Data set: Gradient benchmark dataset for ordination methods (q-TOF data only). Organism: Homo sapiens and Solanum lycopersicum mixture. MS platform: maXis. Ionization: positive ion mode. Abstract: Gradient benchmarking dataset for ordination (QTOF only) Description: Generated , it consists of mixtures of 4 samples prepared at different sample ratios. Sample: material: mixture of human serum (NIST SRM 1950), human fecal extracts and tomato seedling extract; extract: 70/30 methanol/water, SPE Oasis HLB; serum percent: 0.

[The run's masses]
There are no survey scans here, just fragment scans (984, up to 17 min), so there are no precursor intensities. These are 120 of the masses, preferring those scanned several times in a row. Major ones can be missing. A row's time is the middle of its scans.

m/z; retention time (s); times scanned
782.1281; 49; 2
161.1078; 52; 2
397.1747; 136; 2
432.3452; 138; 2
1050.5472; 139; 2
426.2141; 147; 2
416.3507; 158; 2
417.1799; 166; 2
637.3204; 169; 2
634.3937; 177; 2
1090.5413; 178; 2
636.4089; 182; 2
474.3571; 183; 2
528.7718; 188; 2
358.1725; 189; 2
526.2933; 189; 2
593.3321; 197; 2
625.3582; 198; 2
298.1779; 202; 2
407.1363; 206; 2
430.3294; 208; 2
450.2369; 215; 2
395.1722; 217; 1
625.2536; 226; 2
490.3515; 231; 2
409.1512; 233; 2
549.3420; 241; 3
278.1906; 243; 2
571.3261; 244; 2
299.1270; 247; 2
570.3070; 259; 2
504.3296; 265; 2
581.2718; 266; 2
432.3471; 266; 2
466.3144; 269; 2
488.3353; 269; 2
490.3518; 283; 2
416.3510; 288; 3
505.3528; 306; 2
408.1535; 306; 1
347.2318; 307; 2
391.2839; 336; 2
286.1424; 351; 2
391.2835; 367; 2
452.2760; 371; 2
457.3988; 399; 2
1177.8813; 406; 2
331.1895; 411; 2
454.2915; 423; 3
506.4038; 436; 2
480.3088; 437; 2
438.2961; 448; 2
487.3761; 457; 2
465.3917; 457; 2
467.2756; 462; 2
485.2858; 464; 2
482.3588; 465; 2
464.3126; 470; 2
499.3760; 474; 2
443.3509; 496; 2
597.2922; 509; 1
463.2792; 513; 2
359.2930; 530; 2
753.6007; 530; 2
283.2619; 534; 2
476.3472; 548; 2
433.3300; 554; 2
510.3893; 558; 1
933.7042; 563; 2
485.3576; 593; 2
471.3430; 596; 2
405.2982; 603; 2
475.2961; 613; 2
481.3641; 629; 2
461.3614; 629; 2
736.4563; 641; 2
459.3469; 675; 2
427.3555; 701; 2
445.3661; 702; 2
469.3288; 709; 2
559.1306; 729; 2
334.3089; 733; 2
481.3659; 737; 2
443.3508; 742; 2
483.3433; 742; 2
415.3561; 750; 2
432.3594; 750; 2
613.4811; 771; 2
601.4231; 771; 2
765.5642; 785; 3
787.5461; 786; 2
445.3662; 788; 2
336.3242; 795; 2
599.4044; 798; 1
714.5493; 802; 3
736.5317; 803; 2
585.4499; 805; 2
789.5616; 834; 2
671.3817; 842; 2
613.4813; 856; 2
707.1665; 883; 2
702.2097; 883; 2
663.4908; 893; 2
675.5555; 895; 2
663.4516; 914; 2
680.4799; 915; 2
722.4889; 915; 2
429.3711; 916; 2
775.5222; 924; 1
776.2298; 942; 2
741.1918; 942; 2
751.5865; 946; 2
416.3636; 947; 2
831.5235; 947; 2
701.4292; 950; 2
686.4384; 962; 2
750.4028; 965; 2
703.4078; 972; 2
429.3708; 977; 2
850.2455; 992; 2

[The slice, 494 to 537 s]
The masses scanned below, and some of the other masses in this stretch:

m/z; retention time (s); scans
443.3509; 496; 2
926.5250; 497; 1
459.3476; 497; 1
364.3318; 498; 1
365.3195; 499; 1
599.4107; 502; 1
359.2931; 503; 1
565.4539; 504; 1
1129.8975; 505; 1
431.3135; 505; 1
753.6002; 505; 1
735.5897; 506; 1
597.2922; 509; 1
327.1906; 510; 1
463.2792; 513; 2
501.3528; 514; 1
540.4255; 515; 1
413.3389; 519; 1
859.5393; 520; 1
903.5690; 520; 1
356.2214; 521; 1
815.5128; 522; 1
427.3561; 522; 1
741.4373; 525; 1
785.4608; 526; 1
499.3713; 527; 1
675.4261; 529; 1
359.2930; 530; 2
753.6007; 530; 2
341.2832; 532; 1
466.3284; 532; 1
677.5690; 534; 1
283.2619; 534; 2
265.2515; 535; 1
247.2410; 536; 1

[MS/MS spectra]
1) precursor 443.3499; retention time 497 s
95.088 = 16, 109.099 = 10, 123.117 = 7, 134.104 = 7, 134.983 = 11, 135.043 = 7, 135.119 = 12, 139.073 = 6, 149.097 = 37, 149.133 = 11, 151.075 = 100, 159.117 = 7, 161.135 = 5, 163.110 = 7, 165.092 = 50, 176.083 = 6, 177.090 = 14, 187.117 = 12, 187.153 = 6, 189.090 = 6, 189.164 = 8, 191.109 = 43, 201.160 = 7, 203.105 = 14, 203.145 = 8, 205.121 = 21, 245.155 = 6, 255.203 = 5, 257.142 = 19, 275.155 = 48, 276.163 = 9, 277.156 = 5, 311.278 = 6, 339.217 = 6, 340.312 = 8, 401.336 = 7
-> Best ion formula, uncertain: C29H47O3+. This ion alone may not settle the call.

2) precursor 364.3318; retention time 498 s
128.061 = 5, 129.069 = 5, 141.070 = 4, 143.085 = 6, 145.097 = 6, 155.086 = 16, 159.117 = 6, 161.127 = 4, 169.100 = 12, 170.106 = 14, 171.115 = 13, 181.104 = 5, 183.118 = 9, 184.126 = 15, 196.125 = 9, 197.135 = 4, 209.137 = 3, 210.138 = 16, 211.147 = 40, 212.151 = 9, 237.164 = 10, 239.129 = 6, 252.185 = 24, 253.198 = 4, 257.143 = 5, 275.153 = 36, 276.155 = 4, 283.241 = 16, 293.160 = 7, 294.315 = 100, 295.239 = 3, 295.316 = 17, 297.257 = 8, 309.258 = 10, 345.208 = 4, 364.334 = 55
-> Low-mass fragments fit 159.117 C12H15+, 155.086 C12H11+, 143.085 C11H11+.

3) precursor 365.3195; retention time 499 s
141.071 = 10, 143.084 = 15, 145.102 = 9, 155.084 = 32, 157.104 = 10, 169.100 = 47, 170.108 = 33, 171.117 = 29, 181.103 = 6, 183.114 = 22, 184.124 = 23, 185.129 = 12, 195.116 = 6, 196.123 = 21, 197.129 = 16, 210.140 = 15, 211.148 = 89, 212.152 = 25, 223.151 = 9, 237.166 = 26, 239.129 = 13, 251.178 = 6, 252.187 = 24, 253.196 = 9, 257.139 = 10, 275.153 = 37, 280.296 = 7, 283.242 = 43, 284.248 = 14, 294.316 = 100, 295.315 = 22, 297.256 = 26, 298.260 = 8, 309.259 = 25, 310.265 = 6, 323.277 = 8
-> Precursor loses C5H8 to 297.256. Low-mass fragments fit 171.117 C13H15+, 169.100 C13H13+, 145.102 C11H13+.

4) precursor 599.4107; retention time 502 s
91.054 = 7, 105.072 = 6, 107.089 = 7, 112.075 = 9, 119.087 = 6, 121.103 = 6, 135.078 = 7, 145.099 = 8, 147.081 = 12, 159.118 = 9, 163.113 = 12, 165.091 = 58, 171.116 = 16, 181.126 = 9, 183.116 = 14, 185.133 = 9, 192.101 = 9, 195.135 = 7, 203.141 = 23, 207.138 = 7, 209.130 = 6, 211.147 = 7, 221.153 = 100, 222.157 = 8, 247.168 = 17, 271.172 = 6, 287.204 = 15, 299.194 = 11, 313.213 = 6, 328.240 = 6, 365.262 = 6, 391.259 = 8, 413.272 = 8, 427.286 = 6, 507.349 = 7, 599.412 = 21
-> Low-mass fragments fit 171.116 C13H15+, 91.054 C7H7+.

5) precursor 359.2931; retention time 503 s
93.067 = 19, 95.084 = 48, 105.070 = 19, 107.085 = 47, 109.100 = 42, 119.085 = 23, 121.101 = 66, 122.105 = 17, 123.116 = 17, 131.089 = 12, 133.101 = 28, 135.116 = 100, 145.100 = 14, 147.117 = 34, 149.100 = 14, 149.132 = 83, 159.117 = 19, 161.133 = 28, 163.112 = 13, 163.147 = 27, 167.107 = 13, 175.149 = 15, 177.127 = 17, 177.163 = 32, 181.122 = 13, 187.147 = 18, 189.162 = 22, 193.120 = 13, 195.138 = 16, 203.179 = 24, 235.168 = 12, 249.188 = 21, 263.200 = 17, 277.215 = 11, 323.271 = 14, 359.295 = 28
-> [M+H-H2O]+ of C24H40O3; probably Lithocholic acid, CC(CCC(=O)O)C1CCC2C3CCC4CC(O)CCC4(C)C3CCC12C or a near isomer. Likely class: Steroids and steroid derivatives.
Candidates for C24H40O3 [M+H-H2O]+, with the chance of each:
- Lithocholic acid, CC(CCC(=O)O)C1CCC2C3CCC4CC(O)CCC4(C)C3CCC12C (31%)
- CC(CCC(=O)O)C1CCC2C3CCC4CCCC(O)C4(C)C3CCC12C (4%)
- 7alpha-Hydroxy-5beta-cholan-24-oic Acid, CC(CCC(=O)O)C1CCC2C3C(O)CC4CCCCC4(C)C3CCC12C (3%)
- none of these (62%)
Fragment ions:
- 105.070 C8H9+
- 107.085 C8H11+
- 109.100 C8H13+
- 119.085 C9H11+
- 121.101 C9H13+
- 123.116 C9H15+
- 133.101 C10H13+
- 135.116 C10H15+
- 145.100 C11H13+
- 147.117 C11H15+
- 149.132 C11H17+
- 159.117 C12H15+
- 161.133 C12H17+
- 163.112 C11H15O+
- 167.107 C10H15O2+
- 175.149 C13H19+
- 177.127 C12H17O+
- 177.163 C13H21+
- 181.122 C11H17O2+
- 187.147 C14H19+
- 195.138 C12H19O2+
- 203.179 C15H23+
- 235.168 C15H23O2+
- 263.200 C17H27O2+
- 277.215 C18H29O2+
- 359.295 C24H39O2+ precursor

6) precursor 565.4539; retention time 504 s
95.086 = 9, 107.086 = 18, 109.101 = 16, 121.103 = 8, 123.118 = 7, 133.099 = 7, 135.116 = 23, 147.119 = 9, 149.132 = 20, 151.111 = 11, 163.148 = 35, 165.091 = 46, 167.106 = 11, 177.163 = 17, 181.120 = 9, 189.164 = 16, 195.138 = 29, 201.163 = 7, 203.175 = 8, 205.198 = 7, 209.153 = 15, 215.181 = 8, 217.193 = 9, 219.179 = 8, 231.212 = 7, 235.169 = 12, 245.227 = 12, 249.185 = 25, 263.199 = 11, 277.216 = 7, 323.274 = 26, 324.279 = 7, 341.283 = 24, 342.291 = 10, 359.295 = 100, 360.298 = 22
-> Low-mass fragments fit 163.148 C12H19+, 149.132 C11H17+, 135.116 C10H15+, 109.101 C8H13+, 95.086 C7H11+.

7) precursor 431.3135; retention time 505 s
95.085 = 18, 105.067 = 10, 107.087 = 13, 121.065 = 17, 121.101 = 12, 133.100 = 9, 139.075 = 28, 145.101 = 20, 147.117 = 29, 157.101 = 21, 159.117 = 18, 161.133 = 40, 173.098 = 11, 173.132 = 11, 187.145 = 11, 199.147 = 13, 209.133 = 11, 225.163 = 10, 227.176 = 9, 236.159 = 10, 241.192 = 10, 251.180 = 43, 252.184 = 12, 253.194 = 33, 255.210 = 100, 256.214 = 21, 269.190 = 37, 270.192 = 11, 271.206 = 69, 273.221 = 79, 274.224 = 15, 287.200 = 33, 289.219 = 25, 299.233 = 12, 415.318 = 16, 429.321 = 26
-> C27H43O4+; most likely C27H42O4 as [M+H]+. No structure assigned.
Fragment ions:
- 95.085 C7H11+
- 121.065 C8H9O+
- 121.101 C9H13+
- 139.075 C8H11O2+
- 145.101 C11H13+
- 147.117 C11H15+
- 157.101 C12H13+
- 159.117 C12H15+
- 161.133 C12H17+
- 173.132 C13H17+
- 199.147 C15H19+
- 209.133 C16H17+
- 225.163 C17H21+
- 253.194 C19H25+
- 255.210 C19H27+
- 269.190 C19H25O+
- 271.206 C19H27O+
- 273.221 C19H29O+
- 287.200 C19H27O2+

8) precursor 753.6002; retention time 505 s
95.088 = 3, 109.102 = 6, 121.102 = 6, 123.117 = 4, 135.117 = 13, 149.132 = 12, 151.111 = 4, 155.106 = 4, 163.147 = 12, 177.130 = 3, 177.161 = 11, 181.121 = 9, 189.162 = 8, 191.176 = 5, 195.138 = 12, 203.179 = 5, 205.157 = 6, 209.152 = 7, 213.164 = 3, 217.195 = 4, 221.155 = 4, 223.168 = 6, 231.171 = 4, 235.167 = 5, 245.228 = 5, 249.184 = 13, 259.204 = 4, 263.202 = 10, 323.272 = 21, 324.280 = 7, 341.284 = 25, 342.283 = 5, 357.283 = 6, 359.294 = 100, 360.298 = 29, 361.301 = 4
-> Appears at about the same time as scan 5, and together they fit one molecule, C24H40O3, as [M+H-H2O]+ there and [2M+H]+ here. So this ion is probably C48H81O6+.
Fragment ions:
- 109.102 C8H13+
- 121.102 C9H13+
- 123.117 C9H15+
- 135.117 C10H15+
- 149.132 C11H17+
- 155.106 C9H15O2+
- 195.138 C12H19O2+
- 203.179 C15H23+
- 209.152 C13H21O2+
- 223.168 C14H23O2+
- 249.184 C16H25O2+
- 259.204 C18H27O+
- 323.272 C24H35+
- 341.284 C24H37O+
- 359.294 C24H39O2+

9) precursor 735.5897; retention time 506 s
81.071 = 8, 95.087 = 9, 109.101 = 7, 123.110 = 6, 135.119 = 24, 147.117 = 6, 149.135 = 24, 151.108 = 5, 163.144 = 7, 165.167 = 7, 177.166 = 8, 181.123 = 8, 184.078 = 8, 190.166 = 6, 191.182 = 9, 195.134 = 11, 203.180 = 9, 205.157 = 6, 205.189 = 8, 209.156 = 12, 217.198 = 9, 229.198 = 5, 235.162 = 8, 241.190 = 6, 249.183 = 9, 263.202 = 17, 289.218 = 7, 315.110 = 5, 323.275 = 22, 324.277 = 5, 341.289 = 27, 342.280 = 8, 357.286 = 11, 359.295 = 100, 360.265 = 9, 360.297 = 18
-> Ion formula C48H79O5+; adduct and structure open. This ion alone may not settle the call.

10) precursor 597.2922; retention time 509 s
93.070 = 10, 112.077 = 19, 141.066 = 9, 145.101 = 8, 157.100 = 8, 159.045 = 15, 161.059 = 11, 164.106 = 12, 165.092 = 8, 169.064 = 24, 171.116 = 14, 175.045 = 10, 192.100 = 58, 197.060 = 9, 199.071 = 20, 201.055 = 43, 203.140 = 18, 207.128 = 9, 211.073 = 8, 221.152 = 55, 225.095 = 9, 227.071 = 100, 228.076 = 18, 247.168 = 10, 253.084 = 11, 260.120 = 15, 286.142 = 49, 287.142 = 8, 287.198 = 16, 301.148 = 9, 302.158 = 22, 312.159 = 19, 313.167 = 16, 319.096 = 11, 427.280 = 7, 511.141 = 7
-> C36H41N2O6+; most likely C36H40N2O6 as [M+H]+. No structure assigned. Likely class: Benzodioxoles. A better scan would help confirm this.
Candidates for C36H40N2O6 [M+H]+, with the chance of each:
- O=C(C1C=CC(C=Cc2ccc3c(c2)OCO3)C(C=Cc2ccc3c(c2)OCO3)C1C(=O)N1CCCCC1)N1CCCCC1 (6%)
- Pipercyclobutanamide B, O=C(C=CC1C(C=CC=Cc2ccc3c(c2)OCO3)C(C(=O)N2CCCCC2)C1c1ccc2c(c1)OCO2)N1CCCCC1 (4%)
- O=C(C=CC1C(C=Cc2ccc3c(c2)OCO3)C(C=Cc2ccc3c(c2)OCO3)C1C(=O)N1CCCCC1)N1CCCCC1 (3%)
- O=C(C=CC1C(C=Cc2ccc3c(c2)OCO3)C(C=CC(=O)N2CCCCC2)C1c1ccc2c(c1)OCO2)N1CCCCC1 (in silico) (3%)
- none of these (84%)
Fragment ions:
- 93.070 C7H9+
- 141.066 C6H9N2O2+
- 145.101 C11H13+
- 157.100 C12H13+
- 159.045 C10H7O2+
- 161.059 C10H9O2+
- 171.116 C13H15+
- 197.060 C13H9O2+
- 199.071 C8H11N2O4+
- 201.055 C12H9O3+
- 203.140 C9H19N2O3+
- 221.152 C14H21O2+
- 227.071 C14H11O3+
- 247.168 C16H23O2+
- 260.120 C19H16O+•
- 286.142 C17H20NO3+
- 287.198 C14H27N2O4+
- 302.158 C14H24NO6+
- 312.159 C19H22NO3+
- 313.167 C19H23NO3+•
- 319.096 C20H15O4+

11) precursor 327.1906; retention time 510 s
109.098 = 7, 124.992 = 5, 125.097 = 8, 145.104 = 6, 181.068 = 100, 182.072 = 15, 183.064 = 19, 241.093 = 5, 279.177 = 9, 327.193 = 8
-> Best ion formula, uncertain: C19H28NaO3+. This ion alone may not settle the call. Much of the strong signal is not assigned to this ion.

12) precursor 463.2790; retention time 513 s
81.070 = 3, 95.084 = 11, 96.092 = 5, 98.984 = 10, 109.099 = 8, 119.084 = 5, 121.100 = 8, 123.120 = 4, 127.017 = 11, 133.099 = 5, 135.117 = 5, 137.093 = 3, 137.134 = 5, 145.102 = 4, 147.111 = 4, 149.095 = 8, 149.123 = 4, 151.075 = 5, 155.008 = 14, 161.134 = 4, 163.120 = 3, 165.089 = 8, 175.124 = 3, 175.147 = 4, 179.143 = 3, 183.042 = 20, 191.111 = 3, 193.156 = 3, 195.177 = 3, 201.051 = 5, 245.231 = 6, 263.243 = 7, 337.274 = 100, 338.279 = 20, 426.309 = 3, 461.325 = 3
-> Best ion formula, uncertain: C23H44O7P+. A better scan would help confirm this.
Candidates for C23H43O7P [M+H]+, with the chance of each:
- CCCCCC=CCC=CCCCCCCCC(=O)OCC(O)COP(=O)(O)OCC (25%)
- none of these (75%)
Fragment ions:
- 98.984 H4O4P+
- 135.117 C10H15+
- 151.075 C9H11O2+
- 183.042 C5H12O5P+
- 337.274 C21H37O3+

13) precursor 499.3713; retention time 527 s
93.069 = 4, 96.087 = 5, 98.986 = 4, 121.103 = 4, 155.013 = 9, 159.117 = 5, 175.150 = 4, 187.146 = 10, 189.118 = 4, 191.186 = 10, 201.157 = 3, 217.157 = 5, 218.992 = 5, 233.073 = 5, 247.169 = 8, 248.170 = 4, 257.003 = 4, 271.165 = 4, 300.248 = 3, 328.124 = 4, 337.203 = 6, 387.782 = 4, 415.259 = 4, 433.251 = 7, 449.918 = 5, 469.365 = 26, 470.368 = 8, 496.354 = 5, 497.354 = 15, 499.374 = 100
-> Low-mass fragments fit 159.117 C12H15+, 93.069 C7H9+.

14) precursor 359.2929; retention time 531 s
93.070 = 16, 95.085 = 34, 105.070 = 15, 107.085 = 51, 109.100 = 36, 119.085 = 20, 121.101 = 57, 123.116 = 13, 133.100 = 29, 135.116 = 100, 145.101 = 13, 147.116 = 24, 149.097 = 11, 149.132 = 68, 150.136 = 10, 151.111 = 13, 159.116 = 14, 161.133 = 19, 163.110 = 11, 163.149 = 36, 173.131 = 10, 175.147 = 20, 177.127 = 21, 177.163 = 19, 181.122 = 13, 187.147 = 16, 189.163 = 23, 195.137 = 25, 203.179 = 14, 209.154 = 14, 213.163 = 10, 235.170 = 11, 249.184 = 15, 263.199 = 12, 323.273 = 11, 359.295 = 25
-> Ion formula C24H39O2+; adduct and structure open.
Fragment ions:
- 93.070 C7H9+
- 95.085 C7H11+
- 105.070 C8H9+
- 107.085 C8H11+
- 109.100 C8H13+
- 119.085 C9H11+
- 121.101 C9H13+
- 123.116 C9H15+
- 133.100 C10H13+
- 135.116 C10H15+
- 145.101 C11H13+
- 147.116 C11H15+
- 149.097 C10H13O+
- 149.132 C11H17+
- 151.111 C10H15O+
- 159.116 C12H15+
- 161.133 C12H17+
- 163.149 C12H19+
- 173.131 C13H17+
- 175.147 C13H19+
- 177.127 C12H17O+
- 177.163 C13H21+
- 181.122 C11H17O2+
- 187.147 C14H19+
- 189.163 C14H21+
- 195.137 C12H19O2+
- 203.179 C15H23+
- 209.154 C13H21O2+
- 213.163 C16H21+
- 235.170 C15H23O2+
- 249.184 C16H25O2+
- 263.199 C17H27O2+
- 323.273 C24H35+
- 359.295 C24H39O2+ precursor

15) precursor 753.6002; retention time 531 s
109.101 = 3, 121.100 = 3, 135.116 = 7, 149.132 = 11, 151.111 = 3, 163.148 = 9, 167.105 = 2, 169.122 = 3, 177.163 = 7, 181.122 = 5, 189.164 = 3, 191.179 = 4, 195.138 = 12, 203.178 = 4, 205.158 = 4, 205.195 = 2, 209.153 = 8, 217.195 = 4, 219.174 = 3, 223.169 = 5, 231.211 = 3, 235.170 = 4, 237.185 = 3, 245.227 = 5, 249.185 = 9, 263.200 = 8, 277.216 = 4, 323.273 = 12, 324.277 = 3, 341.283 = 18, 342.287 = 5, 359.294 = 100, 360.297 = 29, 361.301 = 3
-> Ion formula C48H81O6+; adduct and structure open. Likely class: Steroids and steroid derivatives.
Fragment ions:
- 135.116 C10H15+
- 149.132 C11H17+
- 163.148 C12H19+
- 177.163 C13H21+
- 181.122 C11H17O2+
- 191.179 C14H23+
- 195.138 C12H19O2+
- 209.153 C13H21O2+
- 223.169 C14H23O2+
- 235.170 C15H23O2+
- 245.227 C18H29+
- 249.185 C16H25O2+
- 263.200 C17H27O2+
- 323.273 C24H35+
- 341.283 C24H37O+
- 359.294 C24H39O2+

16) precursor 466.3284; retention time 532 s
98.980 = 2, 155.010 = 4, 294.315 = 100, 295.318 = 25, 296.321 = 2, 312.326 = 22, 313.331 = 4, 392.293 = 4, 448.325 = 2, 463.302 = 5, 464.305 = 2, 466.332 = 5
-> C23H49NO6P+; most likely C23H48NO6P as [M+H]+. No structure assigned.
Candidates for C23H48NO6P [M+H]+, with the chance of each:
- CCCCCCCCC=CCCCCCCCCNCCOP(=O)(O)OCC(O)CO (in silico) (9%)
- none of these (91%)
Fragment ions:
- 294.315 C20H40N+
- 312.326 C20H42NO+
- 466.332 C23H49NO6P+ precursor

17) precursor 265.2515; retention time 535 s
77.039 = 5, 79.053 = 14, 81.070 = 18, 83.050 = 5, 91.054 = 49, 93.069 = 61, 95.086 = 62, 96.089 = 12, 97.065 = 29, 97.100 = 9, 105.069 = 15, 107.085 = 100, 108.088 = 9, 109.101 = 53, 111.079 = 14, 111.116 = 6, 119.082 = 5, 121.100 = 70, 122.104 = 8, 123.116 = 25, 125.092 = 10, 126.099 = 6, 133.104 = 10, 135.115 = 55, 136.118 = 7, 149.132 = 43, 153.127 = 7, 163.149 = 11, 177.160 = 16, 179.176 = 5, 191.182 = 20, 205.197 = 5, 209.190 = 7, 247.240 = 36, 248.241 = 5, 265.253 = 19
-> Ion formula C18H33O+; adduct and structure open.
Fragment ions:
- 77.039 C6H5+
- 81.070 C6H9+
- 83.050 C5H7O+
- 91.054 C7H7+
- 93.069 C7H9+
- 95.086 C7H11+
- 97.065 C6H9O+
- 105.069 C8H9+
- 107.085 C8H11+
- 109.101 C8H13+
- 111.116 C8H15+
- 149.132 C11H17+
- 153.127 C10H17O+
- 209.190 C14H25O+
- 265.253 C18H33O+ precursor

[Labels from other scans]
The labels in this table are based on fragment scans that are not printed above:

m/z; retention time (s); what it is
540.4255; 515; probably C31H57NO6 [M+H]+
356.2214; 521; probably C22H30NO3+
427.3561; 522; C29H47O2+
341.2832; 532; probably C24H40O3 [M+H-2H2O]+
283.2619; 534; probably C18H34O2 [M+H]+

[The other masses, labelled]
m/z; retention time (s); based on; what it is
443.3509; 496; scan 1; tentatively C29H47O3+
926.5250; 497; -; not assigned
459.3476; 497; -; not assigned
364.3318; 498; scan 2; not assigned
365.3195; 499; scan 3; not assigned
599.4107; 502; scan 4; not assigned
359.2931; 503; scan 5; likely Lithocholic acid or an isomer, C24H40O3 [M+H-H2O]+
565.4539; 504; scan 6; not assigned
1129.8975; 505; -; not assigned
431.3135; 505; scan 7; probably C27H42O4 [M+H]+
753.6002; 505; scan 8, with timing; probably [2M+H]+ of the molecule that gives 359.2931 (likely Lithocholic acid or an isomer)
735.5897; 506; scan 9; probably C48H79O5+
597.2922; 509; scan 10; probably C36H40N2O6 [M+H]+
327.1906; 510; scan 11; tentatively C19H28NaO3+ (the spectrum may be mixed)
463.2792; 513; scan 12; tentatively C23H44O7P+
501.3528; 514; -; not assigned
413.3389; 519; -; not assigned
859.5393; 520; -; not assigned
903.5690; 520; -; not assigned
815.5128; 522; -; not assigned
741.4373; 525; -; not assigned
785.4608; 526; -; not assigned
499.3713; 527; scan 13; not assigned
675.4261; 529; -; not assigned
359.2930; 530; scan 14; C24H39O2+
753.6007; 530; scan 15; C48H81O6+
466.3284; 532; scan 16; probably C23H48NO6P [M+H]+
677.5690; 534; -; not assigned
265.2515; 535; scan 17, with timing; probably [M+H-H2O]+ of the molecule that gives 283.2619 (C18H34O2)
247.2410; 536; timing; probably [M+H-2H2O]+ of the molecule that gives 283.2619 (C18H34O2)

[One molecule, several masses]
- At 503 s, 2 masses probably come from one molecule, likely Lithocholic acid or an isomer (C24H40O3): 359.2931 [M+H-H2O]+ and 753.6002 [2M+H]+.
- At 534 s, 3 masses probably come from one molecule, C18H34O2: 283.2619 [M+H]+, 265.2515 [M+H-H2O]+ and 247.2410 [M+H-2H2O]+.